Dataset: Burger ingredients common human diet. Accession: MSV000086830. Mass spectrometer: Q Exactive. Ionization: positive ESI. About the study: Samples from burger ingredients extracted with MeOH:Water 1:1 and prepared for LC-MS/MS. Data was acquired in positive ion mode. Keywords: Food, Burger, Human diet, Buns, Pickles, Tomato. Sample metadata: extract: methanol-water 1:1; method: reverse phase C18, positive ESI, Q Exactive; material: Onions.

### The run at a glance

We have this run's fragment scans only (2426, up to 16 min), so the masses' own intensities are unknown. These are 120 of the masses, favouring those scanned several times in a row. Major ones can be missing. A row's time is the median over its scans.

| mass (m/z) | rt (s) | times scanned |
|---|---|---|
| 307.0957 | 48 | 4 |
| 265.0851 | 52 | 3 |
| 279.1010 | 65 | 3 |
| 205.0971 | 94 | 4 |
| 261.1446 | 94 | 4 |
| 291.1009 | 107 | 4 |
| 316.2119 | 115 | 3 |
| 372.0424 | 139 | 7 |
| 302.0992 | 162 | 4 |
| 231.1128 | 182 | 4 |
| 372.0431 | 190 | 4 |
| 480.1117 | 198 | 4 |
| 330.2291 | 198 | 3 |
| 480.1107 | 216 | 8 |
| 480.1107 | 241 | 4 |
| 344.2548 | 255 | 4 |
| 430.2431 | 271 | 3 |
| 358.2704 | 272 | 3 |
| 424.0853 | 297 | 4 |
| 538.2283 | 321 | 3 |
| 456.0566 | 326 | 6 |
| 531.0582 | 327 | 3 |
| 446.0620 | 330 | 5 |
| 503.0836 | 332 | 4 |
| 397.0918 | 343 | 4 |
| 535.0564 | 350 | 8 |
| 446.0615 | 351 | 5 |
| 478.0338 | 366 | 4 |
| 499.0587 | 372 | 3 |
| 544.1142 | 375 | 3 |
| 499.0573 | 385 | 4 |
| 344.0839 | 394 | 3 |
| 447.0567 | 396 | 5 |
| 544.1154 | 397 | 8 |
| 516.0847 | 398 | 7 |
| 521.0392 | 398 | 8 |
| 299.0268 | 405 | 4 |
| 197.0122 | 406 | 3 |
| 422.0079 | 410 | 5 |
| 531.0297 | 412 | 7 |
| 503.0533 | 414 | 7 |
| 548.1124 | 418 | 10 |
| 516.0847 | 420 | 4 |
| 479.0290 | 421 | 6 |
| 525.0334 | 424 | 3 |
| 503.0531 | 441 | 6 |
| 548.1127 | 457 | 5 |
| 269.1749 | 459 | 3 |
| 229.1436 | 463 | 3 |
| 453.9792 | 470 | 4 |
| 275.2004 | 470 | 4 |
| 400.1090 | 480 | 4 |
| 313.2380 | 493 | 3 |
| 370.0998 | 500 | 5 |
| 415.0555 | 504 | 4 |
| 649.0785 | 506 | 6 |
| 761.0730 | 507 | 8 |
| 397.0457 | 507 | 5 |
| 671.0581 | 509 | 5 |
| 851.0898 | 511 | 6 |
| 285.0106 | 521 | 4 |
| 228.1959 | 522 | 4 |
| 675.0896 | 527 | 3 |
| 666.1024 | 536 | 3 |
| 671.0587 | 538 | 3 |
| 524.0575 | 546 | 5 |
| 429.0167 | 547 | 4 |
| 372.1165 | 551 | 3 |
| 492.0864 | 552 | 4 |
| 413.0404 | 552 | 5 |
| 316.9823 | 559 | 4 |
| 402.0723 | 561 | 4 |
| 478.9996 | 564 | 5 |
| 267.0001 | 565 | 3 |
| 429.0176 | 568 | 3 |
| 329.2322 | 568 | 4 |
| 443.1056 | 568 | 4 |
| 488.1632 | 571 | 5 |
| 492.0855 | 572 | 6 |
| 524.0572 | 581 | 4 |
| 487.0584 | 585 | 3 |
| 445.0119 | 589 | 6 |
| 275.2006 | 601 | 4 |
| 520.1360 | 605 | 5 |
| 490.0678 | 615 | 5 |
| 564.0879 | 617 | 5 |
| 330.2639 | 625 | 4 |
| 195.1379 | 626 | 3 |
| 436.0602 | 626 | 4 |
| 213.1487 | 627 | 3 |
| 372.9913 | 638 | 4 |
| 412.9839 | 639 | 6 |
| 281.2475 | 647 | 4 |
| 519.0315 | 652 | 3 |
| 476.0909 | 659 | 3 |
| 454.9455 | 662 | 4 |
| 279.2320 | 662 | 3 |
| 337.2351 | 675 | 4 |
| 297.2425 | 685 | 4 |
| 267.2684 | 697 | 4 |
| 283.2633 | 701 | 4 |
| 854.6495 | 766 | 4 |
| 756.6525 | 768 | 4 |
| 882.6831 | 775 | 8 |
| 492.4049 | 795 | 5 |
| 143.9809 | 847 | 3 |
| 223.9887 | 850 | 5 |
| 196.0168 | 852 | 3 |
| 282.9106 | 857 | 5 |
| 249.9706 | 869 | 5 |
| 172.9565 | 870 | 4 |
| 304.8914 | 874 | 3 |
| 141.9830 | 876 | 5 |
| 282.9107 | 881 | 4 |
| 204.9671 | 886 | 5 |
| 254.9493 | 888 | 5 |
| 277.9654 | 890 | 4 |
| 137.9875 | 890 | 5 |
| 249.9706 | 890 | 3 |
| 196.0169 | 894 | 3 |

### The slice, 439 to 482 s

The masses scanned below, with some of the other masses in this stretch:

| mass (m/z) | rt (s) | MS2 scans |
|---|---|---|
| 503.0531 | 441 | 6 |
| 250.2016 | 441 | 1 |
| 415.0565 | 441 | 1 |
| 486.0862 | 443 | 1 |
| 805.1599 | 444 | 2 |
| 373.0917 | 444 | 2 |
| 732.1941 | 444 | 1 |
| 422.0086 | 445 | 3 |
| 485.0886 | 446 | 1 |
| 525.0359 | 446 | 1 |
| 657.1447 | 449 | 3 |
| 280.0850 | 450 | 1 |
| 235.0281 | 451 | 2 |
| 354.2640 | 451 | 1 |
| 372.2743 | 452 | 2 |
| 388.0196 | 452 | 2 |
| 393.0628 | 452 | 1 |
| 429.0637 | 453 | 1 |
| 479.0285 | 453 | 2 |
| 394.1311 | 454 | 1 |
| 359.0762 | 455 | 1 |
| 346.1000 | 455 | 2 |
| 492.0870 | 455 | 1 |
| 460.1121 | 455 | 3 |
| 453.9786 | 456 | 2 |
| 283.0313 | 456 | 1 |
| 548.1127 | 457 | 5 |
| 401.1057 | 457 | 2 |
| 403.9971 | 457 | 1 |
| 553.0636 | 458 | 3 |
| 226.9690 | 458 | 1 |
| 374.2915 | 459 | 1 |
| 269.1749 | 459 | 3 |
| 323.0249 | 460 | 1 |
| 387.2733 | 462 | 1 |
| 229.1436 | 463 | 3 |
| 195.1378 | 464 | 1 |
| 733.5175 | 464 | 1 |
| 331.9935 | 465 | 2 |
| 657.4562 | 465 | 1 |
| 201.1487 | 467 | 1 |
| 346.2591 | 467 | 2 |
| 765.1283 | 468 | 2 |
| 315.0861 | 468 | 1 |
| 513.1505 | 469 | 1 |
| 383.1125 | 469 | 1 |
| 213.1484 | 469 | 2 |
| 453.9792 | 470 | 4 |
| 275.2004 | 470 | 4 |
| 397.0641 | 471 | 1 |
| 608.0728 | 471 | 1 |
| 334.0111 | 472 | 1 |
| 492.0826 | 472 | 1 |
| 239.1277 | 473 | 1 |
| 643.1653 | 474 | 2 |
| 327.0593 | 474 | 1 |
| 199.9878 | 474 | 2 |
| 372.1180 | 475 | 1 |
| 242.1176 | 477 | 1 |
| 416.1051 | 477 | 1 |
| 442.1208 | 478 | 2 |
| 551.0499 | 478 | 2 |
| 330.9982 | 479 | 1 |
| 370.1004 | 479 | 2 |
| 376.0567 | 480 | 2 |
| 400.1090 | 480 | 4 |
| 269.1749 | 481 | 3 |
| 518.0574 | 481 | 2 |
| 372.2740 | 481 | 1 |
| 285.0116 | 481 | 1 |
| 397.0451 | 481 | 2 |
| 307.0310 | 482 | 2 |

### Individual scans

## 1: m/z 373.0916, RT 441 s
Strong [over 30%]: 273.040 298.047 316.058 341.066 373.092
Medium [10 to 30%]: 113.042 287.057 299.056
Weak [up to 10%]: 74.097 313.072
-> Tentative composition C19H17O8+. A better scan would help confirm this. (p = 0.88).
Peaks: m/z 273.040 C14H9O6+; m/z 287.057 C15H11O6+ (C4H6O2 lost); m/z 298.047 C16H10O6+•; m/z 299.056 C16H11O6+ (C3H6O2 lost); m/z 313.072 C17H13O6+ (C2H4O2 lost); m/z 316.058 C16H12O7+•; m/z 341.066 C18H13O7+ (CH4O lost); m/z 373.092 precursor

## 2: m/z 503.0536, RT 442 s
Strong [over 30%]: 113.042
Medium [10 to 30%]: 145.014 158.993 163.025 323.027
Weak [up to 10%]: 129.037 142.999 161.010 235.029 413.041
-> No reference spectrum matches. Formula candidates: C17H19N4O10S2+ 0.11.

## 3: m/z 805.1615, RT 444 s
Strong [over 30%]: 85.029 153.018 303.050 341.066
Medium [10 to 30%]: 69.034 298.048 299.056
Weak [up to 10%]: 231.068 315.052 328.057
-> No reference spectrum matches. Formula: undetermined. By mass alone: 85.029 C4H5O2+, 69.034 C4H5O+.

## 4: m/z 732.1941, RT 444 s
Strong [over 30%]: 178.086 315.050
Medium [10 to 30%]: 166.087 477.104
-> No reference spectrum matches. Formula candidates: C37H34NO15+ 0.18.

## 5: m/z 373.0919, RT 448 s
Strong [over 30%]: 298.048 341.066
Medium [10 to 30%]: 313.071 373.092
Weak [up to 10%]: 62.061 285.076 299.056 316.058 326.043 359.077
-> C19H17O8+; most likely C19H16O8 as [M+H]+. No structure assigned. (p = 0.82).
Peaks: m/z 285.076 C16H13O5+ (C3H4O3 lost); m/z 298.048 C16H10O6+•; m/z 299.056 C16H11O6+ (C3H6O2 lost); m/z 313.071 C17H13O6+ (C2H4O2 lost); m/z 341.066 C18H13O7+ (CH4O lost); m/z 373.092 precursor

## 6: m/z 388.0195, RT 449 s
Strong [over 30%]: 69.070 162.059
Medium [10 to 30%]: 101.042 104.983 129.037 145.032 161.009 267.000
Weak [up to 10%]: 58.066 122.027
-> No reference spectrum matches. Formula: undetermined. By mass alone: 69.070 C5H9+, 58.066 C3H8N+.

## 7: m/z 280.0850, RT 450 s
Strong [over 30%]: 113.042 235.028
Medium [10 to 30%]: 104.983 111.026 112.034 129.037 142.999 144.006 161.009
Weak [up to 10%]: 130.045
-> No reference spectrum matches. Formula candidates: C10H18NO6S+ 0.13. Losses from the precursor: C2H7N to 235.028.

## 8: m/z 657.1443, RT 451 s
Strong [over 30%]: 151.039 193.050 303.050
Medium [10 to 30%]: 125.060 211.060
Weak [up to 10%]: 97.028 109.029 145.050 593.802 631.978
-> C31H29O16+; most likely C31H28O16 as [M+H]+. No structure assigned. (p = 0.94). Class: Flavonoids.
Candidates for C31H28O16 [M+H]+, with the chance of each: 0.13 COc1cc(C(=O)CC(=O)OCC2OC(Oc3c(-c4ccc(O)c(O)c4)oc4cc(O)cc(O)c4c3=O)C(O)C(O)C2O)ccc1O (in silico); 0.87 none of these
Peaks: m/z 109.029 C6H5O2+; m/z 125.060 C7H9O2+; m/z 145.050 C6H9O4+; m/z 151.039 C8H7O3+; m/z 193.050 C10H9O4+; m/z 211.060 C10H11O5+; m/z 303.050 C15H11O7+

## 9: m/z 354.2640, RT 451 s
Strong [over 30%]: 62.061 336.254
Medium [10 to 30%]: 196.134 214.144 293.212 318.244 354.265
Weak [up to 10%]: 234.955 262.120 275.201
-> Tentatively the lipid NAE 18:3;O2 (C20H35NO4, [M+H]+). (p = 0.76).
Peaks: m/z 62.061 C2H8NO+; m/z 196.134 C11H18NO2+; m/z 214.144 C11H20NO3+; m/z 275.201 C18H27O2+; m/z 293.212 C18H29O3+ (C2H7NO lost); m/z 318.244 C20H32NO2+ (2 H2O lost); m/z 336.254 C20H34NO3+ (H2O lost); m/z 354.265 precursor

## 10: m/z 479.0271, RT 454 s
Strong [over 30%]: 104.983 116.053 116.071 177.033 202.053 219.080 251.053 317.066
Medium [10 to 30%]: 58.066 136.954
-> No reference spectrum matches. Formula: undetermined. By mass alone: 116.071 C5H10NO2+, 58.066 C3H8N+.

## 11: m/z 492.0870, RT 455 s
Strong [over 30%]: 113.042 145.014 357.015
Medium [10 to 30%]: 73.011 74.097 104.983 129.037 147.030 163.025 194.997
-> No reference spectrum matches. Formula: undetermined. By mass alone: 145.014 C5H5O5+, 74.097 C4H12N+.

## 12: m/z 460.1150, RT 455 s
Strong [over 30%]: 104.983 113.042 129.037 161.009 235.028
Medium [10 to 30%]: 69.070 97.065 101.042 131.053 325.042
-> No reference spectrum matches. Formula candidates: C19H23N3NaO7S+ 0.23. By mass alone: 97.065 C6H9O+, 69.070 C5H9+.

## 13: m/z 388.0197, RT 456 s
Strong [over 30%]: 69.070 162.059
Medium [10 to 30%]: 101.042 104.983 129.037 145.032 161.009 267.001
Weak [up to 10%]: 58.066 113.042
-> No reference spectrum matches. Formula: undetermined. By mass alone: 69.070 C5H9+, 58.066 C3H8N+.

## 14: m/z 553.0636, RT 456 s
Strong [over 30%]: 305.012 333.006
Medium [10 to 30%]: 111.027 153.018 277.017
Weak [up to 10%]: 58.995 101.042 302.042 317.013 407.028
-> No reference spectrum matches. Formula candidates: C23H21O14S+ 0.10.

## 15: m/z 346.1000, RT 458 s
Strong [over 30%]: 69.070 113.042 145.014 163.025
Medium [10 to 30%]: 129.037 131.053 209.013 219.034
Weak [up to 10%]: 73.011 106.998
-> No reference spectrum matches. Formula: undetermined. By mass alone: 69.070 C5H9+.

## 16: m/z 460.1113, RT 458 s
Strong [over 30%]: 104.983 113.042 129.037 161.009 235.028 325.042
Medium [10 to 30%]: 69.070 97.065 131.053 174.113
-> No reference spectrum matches. Formula candidates: C19H26NO8S2+ 0.12. By mass alone: 174.113 C8H16NO3+, 97.065 C6H9O+, 69.070 C5H9+.

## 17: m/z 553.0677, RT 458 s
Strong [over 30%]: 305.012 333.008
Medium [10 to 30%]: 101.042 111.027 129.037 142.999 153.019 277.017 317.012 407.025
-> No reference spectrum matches. Formula: undetermined.

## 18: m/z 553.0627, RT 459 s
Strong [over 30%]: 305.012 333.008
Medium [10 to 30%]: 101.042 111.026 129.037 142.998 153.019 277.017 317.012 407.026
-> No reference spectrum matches. Formula: undetermined. By mass alone: 142.998 C5H3O5+.

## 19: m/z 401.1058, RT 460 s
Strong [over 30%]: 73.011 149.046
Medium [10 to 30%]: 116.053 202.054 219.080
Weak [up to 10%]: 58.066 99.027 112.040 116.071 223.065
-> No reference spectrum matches. Formula: undetermined. By mass alone: 116.071 C5H10NO2+.

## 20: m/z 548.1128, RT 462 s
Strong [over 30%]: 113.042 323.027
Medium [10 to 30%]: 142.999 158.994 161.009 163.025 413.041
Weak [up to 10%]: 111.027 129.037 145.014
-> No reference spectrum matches. Formula: undetermined. By mass alone: 145.014 C5H5O5+.

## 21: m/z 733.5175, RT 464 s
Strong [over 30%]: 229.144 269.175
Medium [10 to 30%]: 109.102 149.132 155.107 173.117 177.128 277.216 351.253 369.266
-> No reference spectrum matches. Formula: undetermined. By mass alone: 173.117 C9H17O3+, 155.107 C9H15O2+, 149.132 C11H17+, 109.102 C8H13+.

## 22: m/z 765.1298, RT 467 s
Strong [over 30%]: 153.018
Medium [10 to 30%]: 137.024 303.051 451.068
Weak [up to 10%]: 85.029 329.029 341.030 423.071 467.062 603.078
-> Composition C36H29O19+; not identified further. (p = 0.96). Class: Flavonoids.
Candidates for C36H28O19 [M+H]+, with the chance of each: 0.12 O=C1c2c(O)cc(O)cc2OC2(c3ccc(O)c(O)c3)OC12c1c(O)cc(O)c2c(=O)c(OC3OC(CO)C(O)C(O)C3O)c(-c3ccc(O)c(O)c3)oc12 (in silico); 0.05 O=C1c2c(O)cc(OC3OC(CO)C(O)C(O)C3O)cc2OC2(c3ccc(O)c(O)c3)OC12c1c(O)cc(O)c2c(=O)c(O)c(-c3ccc(O)c(O)c3)oc12 (in silico); 0.04 O=C1c2c(O)cc(O)cc2OC2(c3ccc(O)c(O)c3)OC12c1c(O)cc(O)c2c(=O)c(O)c(-c3ccc(OC4OC(CO)C(O)C(O)C4O)c(O)c3)oc12; 0.79 none of these
Peaks: m/z 85.029 C4H5O2+; m/z 137.024 C7H5O3+; m/z 153.018 C7H5O4+; m/z 303.051 C15H11O7+; m/z 329.029 C16H9O8+; m/z 423.071 C22H15O9+; m/z 451.068 C23H15O10+; m/z 467.062 C23H15O11+; m/z 603.078 C30H19O14+

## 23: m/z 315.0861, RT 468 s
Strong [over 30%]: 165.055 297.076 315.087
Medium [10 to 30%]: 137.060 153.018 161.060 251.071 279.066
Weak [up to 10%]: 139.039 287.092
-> Composition C17H15O6+; not identified further. (p = 1.00).
Candidates for C17H14O6 [M+H]+, with the chance of each: 0.08 O=C1C(=Cc2cc(O)c(O)c(O)c2)CCc2cc(O)c(O)cc21; 0.03 COc1cc2c(cc1O)C1(COc3cc(O)cc(O)c3C1=O)C2; 0.89 none of these
Peaks: m/z 137.060 C8H9O2+; m/z 139.039 C7H7O3+; m/z 153.018 C7H5O4+; m/z 161.060 C10H9O2+; m/z 165.055 C9H9O3+; m/z 251.071 C16H11O3+ (CH2O2 + H2O lost); m/z 279.066 C17H11O4+ (2 H2O lost); m/z 287.092 C16H15O5+ (CO lost); m/z 297.076 C17H13O5+ (H2O lost); m/z 315.087 precursor

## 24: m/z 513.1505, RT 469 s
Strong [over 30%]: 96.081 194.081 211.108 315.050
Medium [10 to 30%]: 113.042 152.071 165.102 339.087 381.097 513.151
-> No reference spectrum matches. Formula candidates: C26H29N2O5S2+ 0.15. By mass alone: 165.102 C9H13N2O+, 152.071 C8H10NO2+, 96.081 C6H10N+.

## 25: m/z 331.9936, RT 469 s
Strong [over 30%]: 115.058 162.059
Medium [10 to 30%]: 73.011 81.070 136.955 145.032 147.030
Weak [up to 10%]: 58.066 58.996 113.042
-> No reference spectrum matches. Formula: undetermined. By mass alone: 81.070 C6H9+, 58.066 C3H8N+.

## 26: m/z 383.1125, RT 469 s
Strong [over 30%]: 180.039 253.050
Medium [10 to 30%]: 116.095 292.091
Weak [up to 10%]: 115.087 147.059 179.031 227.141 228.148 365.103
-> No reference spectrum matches. Formula candidates: C14H19N6O5S+ 0.18. By mass alone: 115.087 C5H11N2O+.

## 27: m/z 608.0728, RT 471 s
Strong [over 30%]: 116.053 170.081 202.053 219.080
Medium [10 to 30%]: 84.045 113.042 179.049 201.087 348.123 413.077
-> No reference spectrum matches. Formula: undetermined. By mass alone: 170.081 C8H12NO3+, 84.045 C4H6NO+. Possible markers: 84.045 (glutamate or glutamine fragment).

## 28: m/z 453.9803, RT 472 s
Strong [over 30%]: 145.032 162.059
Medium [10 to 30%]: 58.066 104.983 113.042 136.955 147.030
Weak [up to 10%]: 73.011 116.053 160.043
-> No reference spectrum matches. Formula: undetermined. By mass alone: 58.066 C3H8N+.

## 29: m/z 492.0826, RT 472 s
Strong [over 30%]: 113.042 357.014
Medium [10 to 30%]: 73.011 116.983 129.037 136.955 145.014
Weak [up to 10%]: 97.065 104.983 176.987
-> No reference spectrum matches. Formula: undetermined. By mass alone: 97.065 C6H9O+.

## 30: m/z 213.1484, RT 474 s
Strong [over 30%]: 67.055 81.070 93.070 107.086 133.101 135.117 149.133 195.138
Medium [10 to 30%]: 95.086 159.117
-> Composition C12H21O3+; not identified further. (p = 1.00).
Peaks: m/z 67.055 C5H7+; m/z 81.070 C6H9+; m/z 93.070 C7H9+; m/z 95.086 C7H11+; m/z 107.086 C8H11+; m/z 133.101 C10H13+; m/z 135.117 C10H15+ (C2H6O3 lost); m/z 149.133 C11H17+ (CH2O2 + H2O lost); m/z 159.117 C12H15+ (3 H2O lost); m/z 195.138 C12H19O2+ (H2O lost)

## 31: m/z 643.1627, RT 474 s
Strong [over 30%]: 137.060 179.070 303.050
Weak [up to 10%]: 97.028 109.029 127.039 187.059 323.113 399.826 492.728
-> Composition C31H31O15+; not identified further. (p = 0.97). Class: Flavonoids.
Peaks: m/z 97.028 C5H5O2+; m/z 137.060 C8H9O2+; m/z 179.070 C10H11O3+; m/z 303.050 C15H11O7+

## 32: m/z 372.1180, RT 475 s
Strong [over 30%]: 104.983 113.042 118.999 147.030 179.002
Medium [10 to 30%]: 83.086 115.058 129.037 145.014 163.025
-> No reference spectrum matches. Formula: undetermined. By mass alone: 83.086 C6H11+.

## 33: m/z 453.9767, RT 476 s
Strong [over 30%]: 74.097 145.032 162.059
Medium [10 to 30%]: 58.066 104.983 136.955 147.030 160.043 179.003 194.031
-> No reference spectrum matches. Formula: undetermined. By mass alone: 74.097 C4H12N+, 58.066 C3H8N+.

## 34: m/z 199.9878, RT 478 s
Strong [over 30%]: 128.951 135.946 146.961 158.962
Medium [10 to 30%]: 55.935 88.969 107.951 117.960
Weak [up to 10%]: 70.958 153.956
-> Likely inorganic or metal-containing ion. (p = 0.80)

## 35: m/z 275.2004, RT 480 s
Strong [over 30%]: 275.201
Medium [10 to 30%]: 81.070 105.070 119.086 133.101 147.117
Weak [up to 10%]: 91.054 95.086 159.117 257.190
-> Composition C18H27O2+; not identified further. (p = 1.00). Class: Fatty Acyls.
Peaks: m/z 81.070 C6H9+; m/z 91.054 C7H7+; m/z 95.086 C7H11+; m/z 105.070 C8H9+; m/z 119.086 C9H11+; m/z 133.101 C10H13+; m/z 147.117 C11H15+; m/z 159.117 C12H15+; m/z 257.190 C18H25O+ (H2O lost); m/z 275.201 precursor

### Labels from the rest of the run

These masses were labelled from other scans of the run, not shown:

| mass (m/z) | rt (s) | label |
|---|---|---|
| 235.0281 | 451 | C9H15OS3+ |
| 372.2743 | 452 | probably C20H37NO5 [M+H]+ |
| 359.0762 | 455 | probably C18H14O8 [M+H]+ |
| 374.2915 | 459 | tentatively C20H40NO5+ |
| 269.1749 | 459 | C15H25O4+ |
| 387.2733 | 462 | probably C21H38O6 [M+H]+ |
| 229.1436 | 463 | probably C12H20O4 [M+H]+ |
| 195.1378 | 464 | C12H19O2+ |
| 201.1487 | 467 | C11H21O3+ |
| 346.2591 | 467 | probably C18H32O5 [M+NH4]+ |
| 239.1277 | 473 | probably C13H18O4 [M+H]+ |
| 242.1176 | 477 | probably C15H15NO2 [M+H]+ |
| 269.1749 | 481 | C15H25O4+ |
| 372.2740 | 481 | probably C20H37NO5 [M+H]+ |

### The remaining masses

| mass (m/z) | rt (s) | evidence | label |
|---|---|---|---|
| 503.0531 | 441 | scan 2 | unknown |
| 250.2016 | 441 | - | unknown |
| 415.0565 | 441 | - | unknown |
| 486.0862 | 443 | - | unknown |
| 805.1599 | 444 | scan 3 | unknown |
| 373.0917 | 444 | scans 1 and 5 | probably C19H16O8 [M+H]+ |
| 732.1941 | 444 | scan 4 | unknown |
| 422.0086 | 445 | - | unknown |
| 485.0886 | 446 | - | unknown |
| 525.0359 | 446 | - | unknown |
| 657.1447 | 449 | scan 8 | probably C31H28O16 [M+H]+ |
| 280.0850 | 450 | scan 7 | unknown |
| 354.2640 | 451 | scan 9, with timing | tentatively NAE 18:3;O2, C20H35NO4 [M+H]+, though it may just be [M+H-H2O]+ of the molecule that gives 372.2743 (C20H37NO5) |
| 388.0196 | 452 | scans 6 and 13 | unknown |
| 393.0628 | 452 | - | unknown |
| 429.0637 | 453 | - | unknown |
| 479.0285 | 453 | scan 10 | unknown |
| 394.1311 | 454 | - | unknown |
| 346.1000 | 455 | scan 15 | unknown |
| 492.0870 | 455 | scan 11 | unknown |
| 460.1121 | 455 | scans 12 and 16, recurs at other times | unknown (perhaps background, or a peak's tail) |
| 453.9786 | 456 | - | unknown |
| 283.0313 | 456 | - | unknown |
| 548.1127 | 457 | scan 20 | unknown |
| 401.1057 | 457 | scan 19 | unknown |
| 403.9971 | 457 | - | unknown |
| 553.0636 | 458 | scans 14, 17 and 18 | unknown |
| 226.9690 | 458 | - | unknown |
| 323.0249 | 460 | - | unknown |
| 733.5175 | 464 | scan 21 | unknown |
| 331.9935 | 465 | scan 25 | unknown |
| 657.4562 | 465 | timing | probably [2M+H]+ of the molecule that gives 346.2591 (C18H32O5) |
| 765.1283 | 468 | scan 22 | C36H29O19+ |
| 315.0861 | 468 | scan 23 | C17H15O6+ |
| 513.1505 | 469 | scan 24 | unknown |
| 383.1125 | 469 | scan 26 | unknown |
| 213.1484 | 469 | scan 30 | C12H21O3+ |
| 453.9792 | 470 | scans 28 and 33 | unknown |
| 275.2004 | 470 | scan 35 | C18H27O2+ |
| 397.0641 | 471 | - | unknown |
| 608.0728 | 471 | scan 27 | unknown |
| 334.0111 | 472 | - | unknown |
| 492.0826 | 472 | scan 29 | unknown |
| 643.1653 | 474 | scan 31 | C31H31O15+ |
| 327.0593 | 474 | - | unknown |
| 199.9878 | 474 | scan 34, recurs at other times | probably an inorganic or metal-containing ion (perhaps background, or a peak's tail) |
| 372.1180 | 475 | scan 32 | unknown |
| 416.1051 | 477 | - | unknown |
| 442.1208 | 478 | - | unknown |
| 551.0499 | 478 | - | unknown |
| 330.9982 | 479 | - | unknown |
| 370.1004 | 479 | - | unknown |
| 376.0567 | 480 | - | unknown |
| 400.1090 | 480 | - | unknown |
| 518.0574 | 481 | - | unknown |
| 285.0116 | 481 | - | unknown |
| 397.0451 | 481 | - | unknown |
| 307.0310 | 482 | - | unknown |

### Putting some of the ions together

- At 467 s, 2 masses probably come from one molecule, C18H32O5: 346.2591 [M+NH4]+ and 657.4562 [2M+H]+.